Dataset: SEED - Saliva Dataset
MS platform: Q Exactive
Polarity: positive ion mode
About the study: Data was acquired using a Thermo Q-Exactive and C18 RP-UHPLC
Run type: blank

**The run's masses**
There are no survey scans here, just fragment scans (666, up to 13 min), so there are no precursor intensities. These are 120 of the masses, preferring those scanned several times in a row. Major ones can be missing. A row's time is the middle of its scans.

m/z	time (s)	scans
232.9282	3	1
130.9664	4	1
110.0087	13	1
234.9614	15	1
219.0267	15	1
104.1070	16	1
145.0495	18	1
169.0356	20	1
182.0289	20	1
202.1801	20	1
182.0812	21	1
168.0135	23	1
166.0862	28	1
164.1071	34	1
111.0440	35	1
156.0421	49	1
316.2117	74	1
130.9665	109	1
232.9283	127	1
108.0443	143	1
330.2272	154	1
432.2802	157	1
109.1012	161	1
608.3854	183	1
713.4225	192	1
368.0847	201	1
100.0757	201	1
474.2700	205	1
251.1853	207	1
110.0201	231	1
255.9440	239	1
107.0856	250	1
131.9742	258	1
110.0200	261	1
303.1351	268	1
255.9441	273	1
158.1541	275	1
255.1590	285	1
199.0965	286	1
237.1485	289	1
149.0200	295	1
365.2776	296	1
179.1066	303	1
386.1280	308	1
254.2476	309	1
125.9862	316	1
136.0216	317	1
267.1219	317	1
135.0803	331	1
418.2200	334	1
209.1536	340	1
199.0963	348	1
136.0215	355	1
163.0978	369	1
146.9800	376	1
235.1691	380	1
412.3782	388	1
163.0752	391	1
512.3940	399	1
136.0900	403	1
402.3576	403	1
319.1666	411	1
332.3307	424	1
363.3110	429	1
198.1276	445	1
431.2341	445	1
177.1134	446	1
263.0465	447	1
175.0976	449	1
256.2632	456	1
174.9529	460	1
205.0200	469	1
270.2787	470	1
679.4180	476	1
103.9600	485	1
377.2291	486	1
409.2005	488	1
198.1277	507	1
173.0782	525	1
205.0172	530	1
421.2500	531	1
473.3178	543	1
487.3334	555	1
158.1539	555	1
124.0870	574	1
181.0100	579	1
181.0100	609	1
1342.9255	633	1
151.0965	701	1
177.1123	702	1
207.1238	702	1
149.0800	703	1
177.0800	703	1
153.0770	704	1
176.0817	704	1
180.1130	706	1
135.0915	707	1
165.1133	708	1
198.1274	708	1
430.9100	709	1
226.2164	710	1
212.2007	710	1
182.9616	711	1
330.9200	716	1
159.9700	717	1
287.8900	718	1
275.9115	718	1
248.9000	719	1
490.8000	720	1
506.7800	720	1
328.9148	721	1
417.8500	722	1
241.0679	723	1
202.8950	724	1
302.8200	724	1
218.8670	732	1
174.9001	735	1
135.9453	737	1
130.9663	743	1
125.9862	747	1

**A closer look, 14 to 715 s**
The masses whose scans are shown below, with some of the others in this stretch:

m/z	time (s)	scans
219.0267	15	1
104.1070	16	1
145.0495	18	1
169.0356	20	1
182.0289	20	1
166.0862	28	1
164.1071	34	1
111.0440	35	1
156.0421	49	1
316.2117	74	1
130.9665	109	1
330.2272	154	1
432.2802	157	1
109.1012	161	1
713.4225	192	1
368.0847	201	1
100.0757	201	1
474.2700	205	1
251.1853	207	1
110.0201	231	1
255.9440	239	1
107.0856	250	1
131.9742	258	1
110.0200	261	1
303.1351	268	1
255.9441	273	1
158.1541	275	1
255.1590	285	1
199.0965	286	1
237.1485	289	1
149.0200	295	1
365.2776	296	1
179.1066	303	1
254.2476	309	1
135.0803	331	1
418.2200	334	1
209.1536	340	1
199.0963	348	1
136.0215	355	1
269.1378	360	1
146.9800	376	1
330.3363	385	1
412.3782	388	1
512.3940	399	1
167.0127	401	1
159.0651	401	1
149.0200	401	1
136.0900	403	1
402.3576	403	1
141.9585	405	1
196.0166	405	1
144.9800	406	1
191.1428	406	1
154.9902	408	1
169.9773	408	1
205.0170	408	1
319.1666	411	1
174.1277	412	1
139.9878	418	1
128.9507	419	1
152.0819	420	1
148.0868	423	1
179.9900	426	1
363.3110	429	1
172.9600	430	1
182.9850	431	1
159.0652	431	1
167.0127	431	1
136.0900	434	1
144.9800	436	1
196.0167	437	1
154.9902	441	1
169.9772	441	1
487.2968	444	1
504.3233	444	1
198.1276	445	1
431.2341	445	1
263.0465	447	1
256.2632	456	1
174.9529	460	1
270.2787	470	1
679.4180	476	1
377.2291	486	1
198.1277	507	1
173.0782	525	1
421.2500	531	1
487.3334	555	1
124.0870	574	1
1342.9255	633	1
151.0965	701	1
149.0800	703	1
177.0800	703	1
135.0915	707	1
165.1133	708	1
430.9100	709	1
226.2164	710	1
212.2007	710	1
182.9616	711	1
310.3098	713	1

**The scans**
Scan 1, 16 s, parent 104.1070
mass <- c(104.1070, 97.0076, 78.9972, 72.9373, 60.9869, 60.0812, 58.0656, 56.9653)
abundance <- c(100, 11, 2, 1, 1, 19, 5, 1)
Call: Best structure, with high confidence: Choline, C[N+](C)(C)CCO (C5H14NO, [M]+). Estimated probability 0.94. Likely class: Organonitrogen compounds.
Chance of each structure for C5H14NO [M]+: Choline, C[N+](C)(C)CCO: 94%; not listed: 6%
Assigned peaks: 58.0656 C3H8N+ dimethyliminium; 60.0812 C3H10N+ protonated trimethylamine; 104.1070 precursor

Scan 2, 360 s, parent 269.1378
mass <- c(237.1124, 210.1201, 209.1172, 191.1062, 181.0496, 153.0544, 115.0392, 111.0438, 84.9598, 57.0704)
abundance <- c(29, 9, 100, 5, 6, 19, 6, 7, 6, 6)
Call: C14H21O5+; most likely C14H20O5 as [M+H]+. No structure assigned. Estimated probability 0.96.
Chance of each structure for C14H20O5 [M+H]+: methyl 5-(4,4-dimethyl-2,6-dioxocyclohexyl)-5-oxopentanoate, COC(=O)CCCC(=O)C1C(=O)CC(C)(C)CC1=O: 17%; COC(=O)CC1CCOC(=O)C12CC(C)(C)CC2=O: 12%; COC(=O)CCC(O)=C1C(=O)CC(C)(C)C(C)C1=O (in silico): 4%; not listed: 67%
Assigned peaks: 57.0704 C4H9+; 111.0438 C6H7O2+ (C8H14O3 lost); 115.0392 C5H7O3+ (C9H14O2 lost); 153.0544 C8H9O3+ (C6H12O2 lost); 181.0496 C9H9O4+ (C5H12O lost); 191.1062 C12H15O2+ (C2H6O3 lost); 209.1172 C12H17O3+ (C2H4O2 lost); 237.1124 C13H17O4+ (CH4O lost)

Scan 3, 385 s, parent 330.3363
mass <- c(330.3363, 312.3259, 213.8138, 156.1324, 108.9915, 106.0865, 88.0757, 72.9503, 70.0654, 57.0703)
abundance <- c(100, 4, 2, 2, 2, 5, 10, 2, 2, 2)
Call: The ion is C20H44NO2+. Estimated probability 1.00.
Assigned peaks: 57.0703 C4H9+; 312.3259 C20H42NO+ (H2O lost); 330.3363 precursor

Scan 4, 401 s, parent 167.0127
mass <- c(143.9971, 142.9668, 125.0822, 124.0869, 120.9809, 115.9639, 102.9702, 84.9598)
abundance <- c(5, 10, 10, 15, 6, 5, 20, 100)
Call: Likely inorganic or metal-containing ion. Estimated probability 0.80.

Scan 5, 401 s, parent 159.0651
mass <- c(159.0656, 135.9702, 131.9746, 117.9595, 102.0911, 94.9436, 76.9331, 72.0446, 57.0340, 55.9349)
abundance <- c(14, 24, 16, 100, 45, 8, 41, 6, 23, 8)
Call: Best ion formula, uncertain: C7H11O4+. This scan alone may not settle the call.

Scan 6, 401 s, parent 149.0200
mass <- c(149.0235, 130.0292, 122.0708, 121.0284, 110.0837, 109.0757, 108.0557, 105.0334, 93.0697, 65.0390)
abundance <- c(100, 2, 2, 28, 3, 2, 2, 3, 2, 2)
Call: Low-mass fragments fit 65.0390 C5H5+.

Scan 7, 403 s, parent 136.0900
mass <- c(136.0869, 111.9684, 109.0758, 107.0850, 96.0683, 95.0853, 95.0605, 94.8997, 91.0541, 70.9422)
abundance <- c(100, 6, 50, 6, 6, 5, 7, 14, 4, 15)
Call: Low-mass fragments fit 95.0853 C7H11+, 91.0541 C7H7+.

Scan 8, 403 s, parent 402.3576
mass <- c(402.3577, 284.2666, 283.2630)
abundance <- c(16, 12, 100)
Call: The ion is C23H48NO4+. Estimated probability 0.98.
Assigned peaks: 283.2630 C18H35O2+ (C5H13NO2 lost); 402.3577 precursor

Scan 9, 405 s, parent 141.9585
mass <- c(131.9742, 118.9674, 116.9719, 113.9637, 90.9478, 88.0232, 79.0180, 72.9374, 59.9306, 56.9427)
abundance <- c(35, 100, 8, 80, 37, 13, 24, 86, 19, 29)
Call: Likely inorganic or metal-containing ion. Estimated probability 0.80.

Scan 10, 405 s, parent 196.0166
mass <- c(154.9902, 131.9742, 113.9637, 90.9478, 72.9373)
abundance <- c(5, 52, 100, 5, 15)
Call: Likely inorganic or metal-containing ion. Estimated probability 0.80.

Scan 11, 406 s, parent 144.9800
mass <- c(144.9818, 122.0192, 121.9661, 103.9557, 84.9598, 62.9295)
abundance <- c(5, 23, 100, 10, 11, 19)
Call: Likely inorganic or metal-containing ion. Estimated probability 0.80.

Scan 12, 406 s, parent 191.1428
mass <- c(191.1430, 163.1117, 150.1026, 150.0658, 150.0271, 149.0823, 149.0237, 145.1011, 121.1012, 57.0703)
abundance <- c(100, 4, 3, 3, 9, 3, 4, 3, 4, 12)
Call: Best ion formula, uncertain: C13H19O+. Estimated probability 0.70.
Assigned peaks: 57.0703 C4H9+ (C9H10O lost); 121.1012 C9H13+ (C4H6O lost); 145.1011 C11H13+ (C2H6O lost); 163.1117 C11H15O+ (C2H4 lost); 191.1430 precursor

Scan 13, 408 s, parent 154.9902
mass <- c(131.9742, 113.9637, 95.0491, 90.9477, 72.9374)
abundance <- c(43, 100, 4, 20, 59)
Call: Likely inorganic or metal-containing ion. Estimated probability 0.80.

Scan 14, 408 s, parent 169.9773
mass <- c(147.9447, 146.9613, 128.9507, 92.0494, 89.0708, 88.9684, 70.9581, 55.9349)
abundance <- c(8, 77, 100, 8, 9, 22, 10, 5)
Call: Likely inorganic or metal-containing ion. Estimated probability 0.80.

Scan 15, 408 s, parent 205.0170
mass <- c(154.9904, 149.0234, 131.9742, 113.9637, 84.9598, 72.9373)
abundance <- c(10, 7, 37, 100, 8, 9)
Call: Likely inorganic or metal-containing ion. Estimated probability 0.80.

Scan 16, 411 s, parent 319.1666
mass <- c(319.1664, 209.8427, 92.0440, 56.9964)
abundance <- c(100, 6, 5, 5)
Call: Best ion formula, uncertain: C20H24NaO2+.

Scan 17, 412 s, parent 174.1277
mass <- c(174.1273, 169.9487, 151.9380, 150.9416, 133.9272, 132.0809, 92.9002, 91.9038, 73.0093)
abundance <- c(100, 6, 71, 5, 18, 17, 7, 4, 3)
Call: Best ion formula, uncertain: C12H16N+.

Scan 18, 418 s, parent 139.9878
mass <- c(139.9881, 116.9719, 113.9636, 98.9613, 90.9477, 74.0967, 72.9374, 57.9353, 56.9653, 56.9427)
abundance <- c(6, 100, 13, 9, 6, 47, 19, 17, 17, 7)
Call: Likely inorganic or metal-containing ion. Estimated probability 0.80.

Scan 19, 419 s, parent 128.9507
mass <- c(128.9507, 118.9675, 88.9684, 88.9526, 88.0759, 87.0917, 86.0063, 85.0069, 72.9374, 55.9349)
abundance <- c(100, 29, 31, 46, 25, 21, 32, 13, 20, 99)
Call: Likely inorganic or metal-containing ion. Estimated probability 0.80.

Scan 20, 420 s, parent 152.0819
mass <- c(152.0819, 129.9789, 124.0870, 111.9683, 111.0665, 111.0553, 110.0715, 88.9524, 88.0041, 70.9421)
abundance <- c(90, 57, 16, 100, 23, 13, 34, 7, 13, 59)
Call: Best ion formula, uncertain: C7H10N3O+. This spectrum alone may not be enough to confirm it.

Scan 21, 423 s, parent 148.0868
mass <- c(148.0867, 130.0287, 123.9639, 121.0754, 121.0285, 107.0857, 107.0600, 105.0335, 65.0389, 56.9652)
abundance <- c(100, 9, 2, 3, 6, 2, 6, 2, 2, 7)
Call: The ion is C8H10N3+. This scan alone may not settle the call.

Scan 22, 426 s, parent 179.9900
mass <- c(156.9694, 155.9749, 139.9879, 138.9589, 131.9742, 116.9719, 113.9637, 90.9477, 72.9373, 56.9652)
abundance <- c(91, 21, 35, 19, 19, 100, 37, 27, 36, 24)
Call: Likely inorganic or metal-containing ion. Estimated probability 0.80.

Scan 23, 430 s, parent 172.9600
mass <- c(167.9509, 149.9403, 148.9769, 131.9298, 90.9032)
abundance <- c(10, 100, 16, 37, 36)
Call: Likely inorganic or metal-containing ion. Estimated probability 0.80.

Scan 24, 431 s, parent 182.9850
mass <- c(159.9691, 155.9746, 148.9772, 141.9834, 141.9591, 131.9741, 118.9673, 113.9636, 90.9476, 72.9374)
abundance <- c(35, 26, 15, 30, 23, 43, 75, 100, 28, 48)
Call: Likely inorganic or metal-containing ion. Estimated probability 0.80.

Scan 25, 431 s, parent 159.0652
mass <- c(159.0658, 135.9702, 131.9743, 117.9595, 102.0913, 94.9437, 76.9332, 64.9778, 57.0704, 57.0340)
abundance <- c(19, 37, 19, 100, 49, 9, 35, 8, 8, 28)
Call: Best ion formula, uncertain: C7H11O4+. This scan alone may not settle the call.

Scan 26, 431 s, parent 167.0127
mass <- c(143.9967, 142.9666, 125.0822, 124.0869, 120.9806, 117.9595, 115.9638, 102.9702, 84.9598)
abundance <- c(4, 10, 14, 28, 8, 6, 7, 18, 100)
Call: Likely inorganic or metal-containing ion. Estimated probability 0.80.

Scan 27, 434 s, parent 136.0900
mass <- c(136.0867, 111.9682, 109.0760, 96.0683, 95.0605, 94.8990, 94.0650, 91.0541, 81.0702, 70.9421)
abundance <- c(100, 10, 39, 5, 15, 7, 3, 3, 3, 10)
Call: Low-mass fragments fit 91.0541 C7H7+, 81.0702 C6H9+.

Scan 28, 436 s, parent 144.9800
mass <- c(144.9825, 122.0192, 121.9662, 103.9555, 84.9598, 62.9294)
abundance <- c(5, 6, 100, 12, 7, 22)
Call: Likely inorganic or metal-containing ion. Estimated probability 0.80.

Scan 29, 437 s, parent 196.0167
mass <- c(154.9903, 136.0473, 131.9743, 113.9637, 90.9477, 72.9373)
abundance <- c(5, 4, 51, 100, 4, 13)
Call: Likely inorganic or metal-containing ion. Estimated probability 0.80.

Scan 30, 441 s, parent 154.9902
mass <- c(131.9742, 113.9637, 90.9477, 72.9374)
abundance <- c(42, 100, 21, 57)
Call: Likely inorganic or metal-containing ion. Estimated probability 0.80.

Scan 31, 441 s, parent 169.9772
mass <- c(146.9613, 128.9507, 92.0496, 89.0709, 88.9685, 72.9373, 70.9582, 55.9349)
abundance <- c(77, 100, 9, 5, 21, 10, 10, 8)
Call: Likely inorganic or metal-containing ion. Estimated probability 0.80.

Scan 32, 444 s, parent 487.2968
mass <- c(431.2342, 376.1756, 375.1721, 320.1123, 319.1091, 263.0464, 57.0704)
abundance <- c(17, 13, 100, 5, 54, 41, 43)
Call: [M+H]+ of C29H43O4P; best candidate, uncertain: CC(C)(C)c1cc2c(c(C(C)(C)C)c1)OP(=O)(O)Oc1c(cc(C(C)(C)C)cc1C(C)(C)C)C2. Estimated probability 0.53. Likely class: Organic phosphoric acids and derivatives.
Chance of each structure for C29H43O4P [M+H]+: CC(C)(C)c1cc2c(c(C(C)(C)C)c1)OP(=O)(O)Oc1c(cc(C(C)(C)C)cc1C(C)(C)C)C2: 53%; CC(C)(C)c1ccc2c(C(C)(C)C)c1Cc1c(C(C)(C)C)ccc(c1C(C)(C)C)OP(=O)(O)O2: 4%; COP1(=O)Oc2c(cc(C(C)(C)C)cc2C(C)(C)C)-c2cc(C(C)(C)C)cc(C(C)(C)C)c2O1: 4%; CC(C)(C)c1cc2c(c(C(C)(C)C)c1)Cc1c(cc(C(C)(C)C)cc1C(C)(C)C)OP(=O)(O)O2: 4%; not listed: 35%
Assigned peaks: 57.0704 C4H9+; 263.0464 C13H12O4P+; 319.1091 C17H20O4P+ (C12H24 lost); 375.1721 C21H28O4P+ (C8H16 lost); 431.2342 C25H36O4P+ (C4H8 lost)

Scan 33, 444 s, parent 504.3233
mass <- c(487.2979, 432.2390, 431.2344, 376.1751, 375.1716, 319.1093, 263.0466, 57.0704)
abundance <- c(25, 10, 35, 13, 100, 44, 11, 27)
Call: Appears at about the same time as scan 32, and the two masses fit one molecule, C29H43O4P, as [M+H]+ there and [M+NH4]+ here. [M+NH4]+ of C29H43O4P; best candidate, uncertain: CC(C)(C)c1cc2c(c(C(C)(C)C)c1)OP(=O)(O)Oc1c(cc(C(C)(C)C)cc1C(C)(C)C)C2. Estimated probability 0.61.
Chance of each structure for C29H43O4P [M+NH4]+: CC(C)(C)c1cc2c(c(C(C)(C)C)c1)OP(=O)(O)Oc1c(cc(C(C)(C)C)cc1C(C)(C)C)C2: 61%; not listed: 39%
Assigned peaks: 57.0704 C4H9+; 263.0466 C13H12O4P+; 319.1093 C17H20O4P+ (C12H27N lost); 375.1716 C21H28O4P+ (C8H19N lost); 431.2344 C25H36O4P+ (C4H11N lost); 487.2979 C29H44O4P+ (NH3 lost)

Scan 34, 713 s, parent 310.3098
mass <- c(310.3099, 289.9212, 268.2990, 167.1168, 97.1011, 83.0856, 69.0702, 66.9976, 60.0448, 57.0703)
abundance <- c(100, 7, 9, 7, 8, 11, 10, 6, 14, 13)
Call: The ion is C20H40NO+. Estimated probability 0.91.
Chance of each structure for C20H39NO [M+H]+: N-[(Z)-octadec-9-enyl]acetamide, CCCCCCCCC=CCCCCCCCCNC(C)=O: 14%; not listed: 86%
Assigned peaks: 57.0703 C4H9+; 60.0448 C2H6NO+; 69.0702 C5H9+; 83.0856 C6H11+; 97.1011 C7H13+; 268.2990 C18H38N+ (C2H2O lost); 310.3099 precursor

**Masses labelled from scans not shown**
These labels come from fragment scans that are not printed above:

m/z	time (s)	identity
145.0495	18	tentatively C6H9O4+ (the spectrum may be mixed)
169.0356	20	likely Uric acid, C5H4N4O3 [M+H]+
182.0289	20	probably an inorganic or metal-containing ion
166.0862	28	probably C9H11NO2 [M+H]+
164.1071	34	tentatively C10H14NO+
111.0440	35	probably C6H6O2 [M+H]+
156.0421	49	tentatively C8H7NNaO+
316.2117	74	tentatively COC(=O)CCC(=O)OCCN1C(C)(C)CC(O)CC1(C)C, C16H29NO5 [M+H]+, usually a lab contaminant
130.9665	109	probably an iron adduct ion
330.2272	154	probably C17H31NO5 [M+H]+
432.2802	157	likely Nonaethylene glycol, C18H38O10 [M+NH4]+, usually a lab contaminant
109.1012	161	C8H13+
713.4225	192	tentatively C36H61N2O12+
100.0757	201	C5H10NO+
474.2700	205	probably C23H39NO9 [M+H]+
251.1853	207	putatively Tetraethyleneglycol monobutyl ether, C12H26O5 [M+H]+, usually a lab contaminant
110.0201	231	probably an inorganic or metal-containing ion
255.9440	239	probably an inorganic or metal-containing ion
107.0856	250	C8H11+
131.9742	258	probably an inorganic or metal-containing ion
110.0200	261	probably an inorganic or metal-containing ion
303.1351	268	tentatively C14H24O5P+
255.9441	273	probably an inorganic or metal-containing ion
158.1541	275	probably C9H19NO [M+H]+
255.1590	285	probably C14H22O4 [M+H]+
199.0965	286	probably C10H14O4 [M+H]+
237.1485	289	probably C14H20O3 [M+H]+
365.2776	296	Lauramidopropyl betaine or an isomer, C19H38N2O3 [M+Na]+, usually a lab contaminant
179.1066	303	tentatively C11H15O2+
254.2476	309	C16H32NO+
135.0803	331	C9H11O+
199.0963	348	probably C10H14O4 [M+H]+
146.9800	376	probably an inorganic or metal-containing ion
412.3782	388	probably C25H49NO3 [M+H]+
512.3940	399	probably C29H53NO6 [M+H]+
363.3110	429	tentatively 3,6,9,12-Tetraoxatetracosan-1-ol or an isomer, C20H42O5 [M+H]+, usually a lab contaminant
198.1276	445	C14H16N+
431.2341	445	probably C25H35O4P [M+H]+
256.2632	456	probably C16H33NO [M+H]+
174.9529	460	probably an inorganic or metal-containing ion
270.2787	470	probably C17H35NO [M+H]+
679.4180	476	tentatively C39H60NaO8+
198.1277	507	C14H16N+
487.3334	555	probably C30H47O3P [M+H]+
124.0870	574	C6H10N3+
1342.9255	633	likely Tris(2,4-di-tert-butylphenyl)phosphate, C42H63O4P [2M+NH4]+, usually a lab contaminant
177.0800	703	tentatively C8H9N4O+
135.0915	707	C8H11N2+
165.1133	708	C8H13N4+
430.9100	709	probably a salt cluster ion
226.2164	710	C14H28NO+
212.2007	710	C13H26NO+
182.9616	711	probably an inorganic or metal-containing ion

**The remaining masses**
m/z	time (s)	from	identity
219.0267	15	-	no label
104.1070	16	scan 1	Choline, C5H14NO [M]+
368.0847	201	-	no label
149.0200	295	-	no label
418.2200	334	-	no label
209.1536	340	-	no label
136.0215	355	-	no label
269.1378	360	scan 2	probably C14H20O5 [M+H]+
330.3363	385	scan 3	C20H44NO2+
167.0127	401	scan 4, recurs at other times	probably an inorganic or metal-containing ion (perhaps background, or a peak's tail)
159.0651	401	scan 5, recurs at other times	tentatively C7H11O4+ (perhaps background, or a peak's tail)
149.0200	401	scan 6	no label
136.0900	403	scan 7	no label
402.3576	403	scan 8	C23H48NO4+
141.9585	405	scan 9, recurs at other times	probably an inorganic or metal-containing ion (perhaps background, or a peak's tail)
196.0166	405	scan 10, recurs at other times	probably an inorganic or metal-containing ion (perhaps background, or a peak's tail)
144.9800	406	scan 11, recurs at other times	probably an inorganic or metal-containing ion (perhaps background, or a peak's tail)
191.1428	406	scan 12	tentatively C13H19O+
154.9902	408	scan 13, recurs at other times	probably an inorganic or metal-containing ion (perhaps background, or a peak's tail)
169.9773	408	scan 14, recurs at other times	probably an inorganic or metal-containing ion (perhaps background, or a peak's tail)
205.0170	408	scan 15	probably an inorganic or metal-containing ion
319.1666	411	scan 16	tentatively C20H24NaO2+
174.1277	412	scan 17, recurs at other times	tentatively C12H16N+ (perhaps background, or a peak's tail)
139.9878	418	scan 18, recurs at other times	probably an inorganic or metal-containing ion (perhaps background, or a peak's tail)
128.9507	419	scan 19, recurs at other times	probably an inorganic or metal-containing ion (perhaps background, or a peak's tail)
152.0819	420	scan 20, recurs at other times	tentatively C7H10N3O+ (perhaps background, or a peak's tail)
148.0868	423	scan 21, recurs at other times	probably C8H10N3+ (perhaps background, or a peak's tail)
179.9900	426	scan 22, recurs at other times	probably an inorganic or metal-containing ion (perhaps background, or a peak's tail)
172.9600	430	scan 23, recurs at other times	probably an inorganic or metal-containing ion (perhaps background, or a peak's tail)
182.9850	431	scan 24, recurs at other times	probably an inorganic or metal-containing ion (perhaps background, or a peak's tail)
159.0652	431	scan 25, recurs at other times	tentatively C7H11O4+ (perhaps background, or a peak's tail)
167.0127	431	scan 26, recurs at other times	probably an inorganic or metal-containing ion (perhaps background, or a peak's tail)
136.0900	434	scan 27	no label
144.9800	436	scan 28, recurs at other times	probably an inorganic or metal-containing ion (perhaps background, or a peak's tail)
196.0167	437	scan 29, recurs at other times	probably an inorganic or metal-containing ion (perhaps background, or a peak's tail)
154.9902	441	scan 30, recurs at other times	probably an inorganic or metal-containing ion (perhaps background, or a peak's tail)
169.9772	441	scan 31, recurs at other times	probably an inorganic or metal-containing ion (perhaps background, or a peak's tail)
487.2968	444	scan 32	tentatively CC(C)(C)c1cc2c(c(C(C)(C)C)c1)OP(=O)(O)Oc1c(cc(C(C)(C)C)cc1C(C)(C)C)C2, C29H43O4P [M+H]+, usually a lab contaminant
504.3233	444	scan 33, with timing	probably [M+NH4]+ of the molecule that gives 487.2968 (C29H43O4P), usually a lab contaminant
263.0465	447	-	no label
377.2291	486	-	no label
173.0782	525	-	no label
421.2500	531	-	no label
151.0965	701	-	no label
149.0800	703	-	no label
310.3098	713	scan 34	C20H40NO+

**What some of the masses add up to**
- At 444 s, 2 masses probably come from one molecule, tentatively CC(C)(C)c1cc2c(c(C(C)(C)C)c1)OP(=O)(O)Oc1c(cc(C(C)(C)C)cc1C(C)(C)C)C2 (C29H43O4P), usually a lab contaminant: 487.2968 [M+H]+ and 504.3233 [M+NH4]+.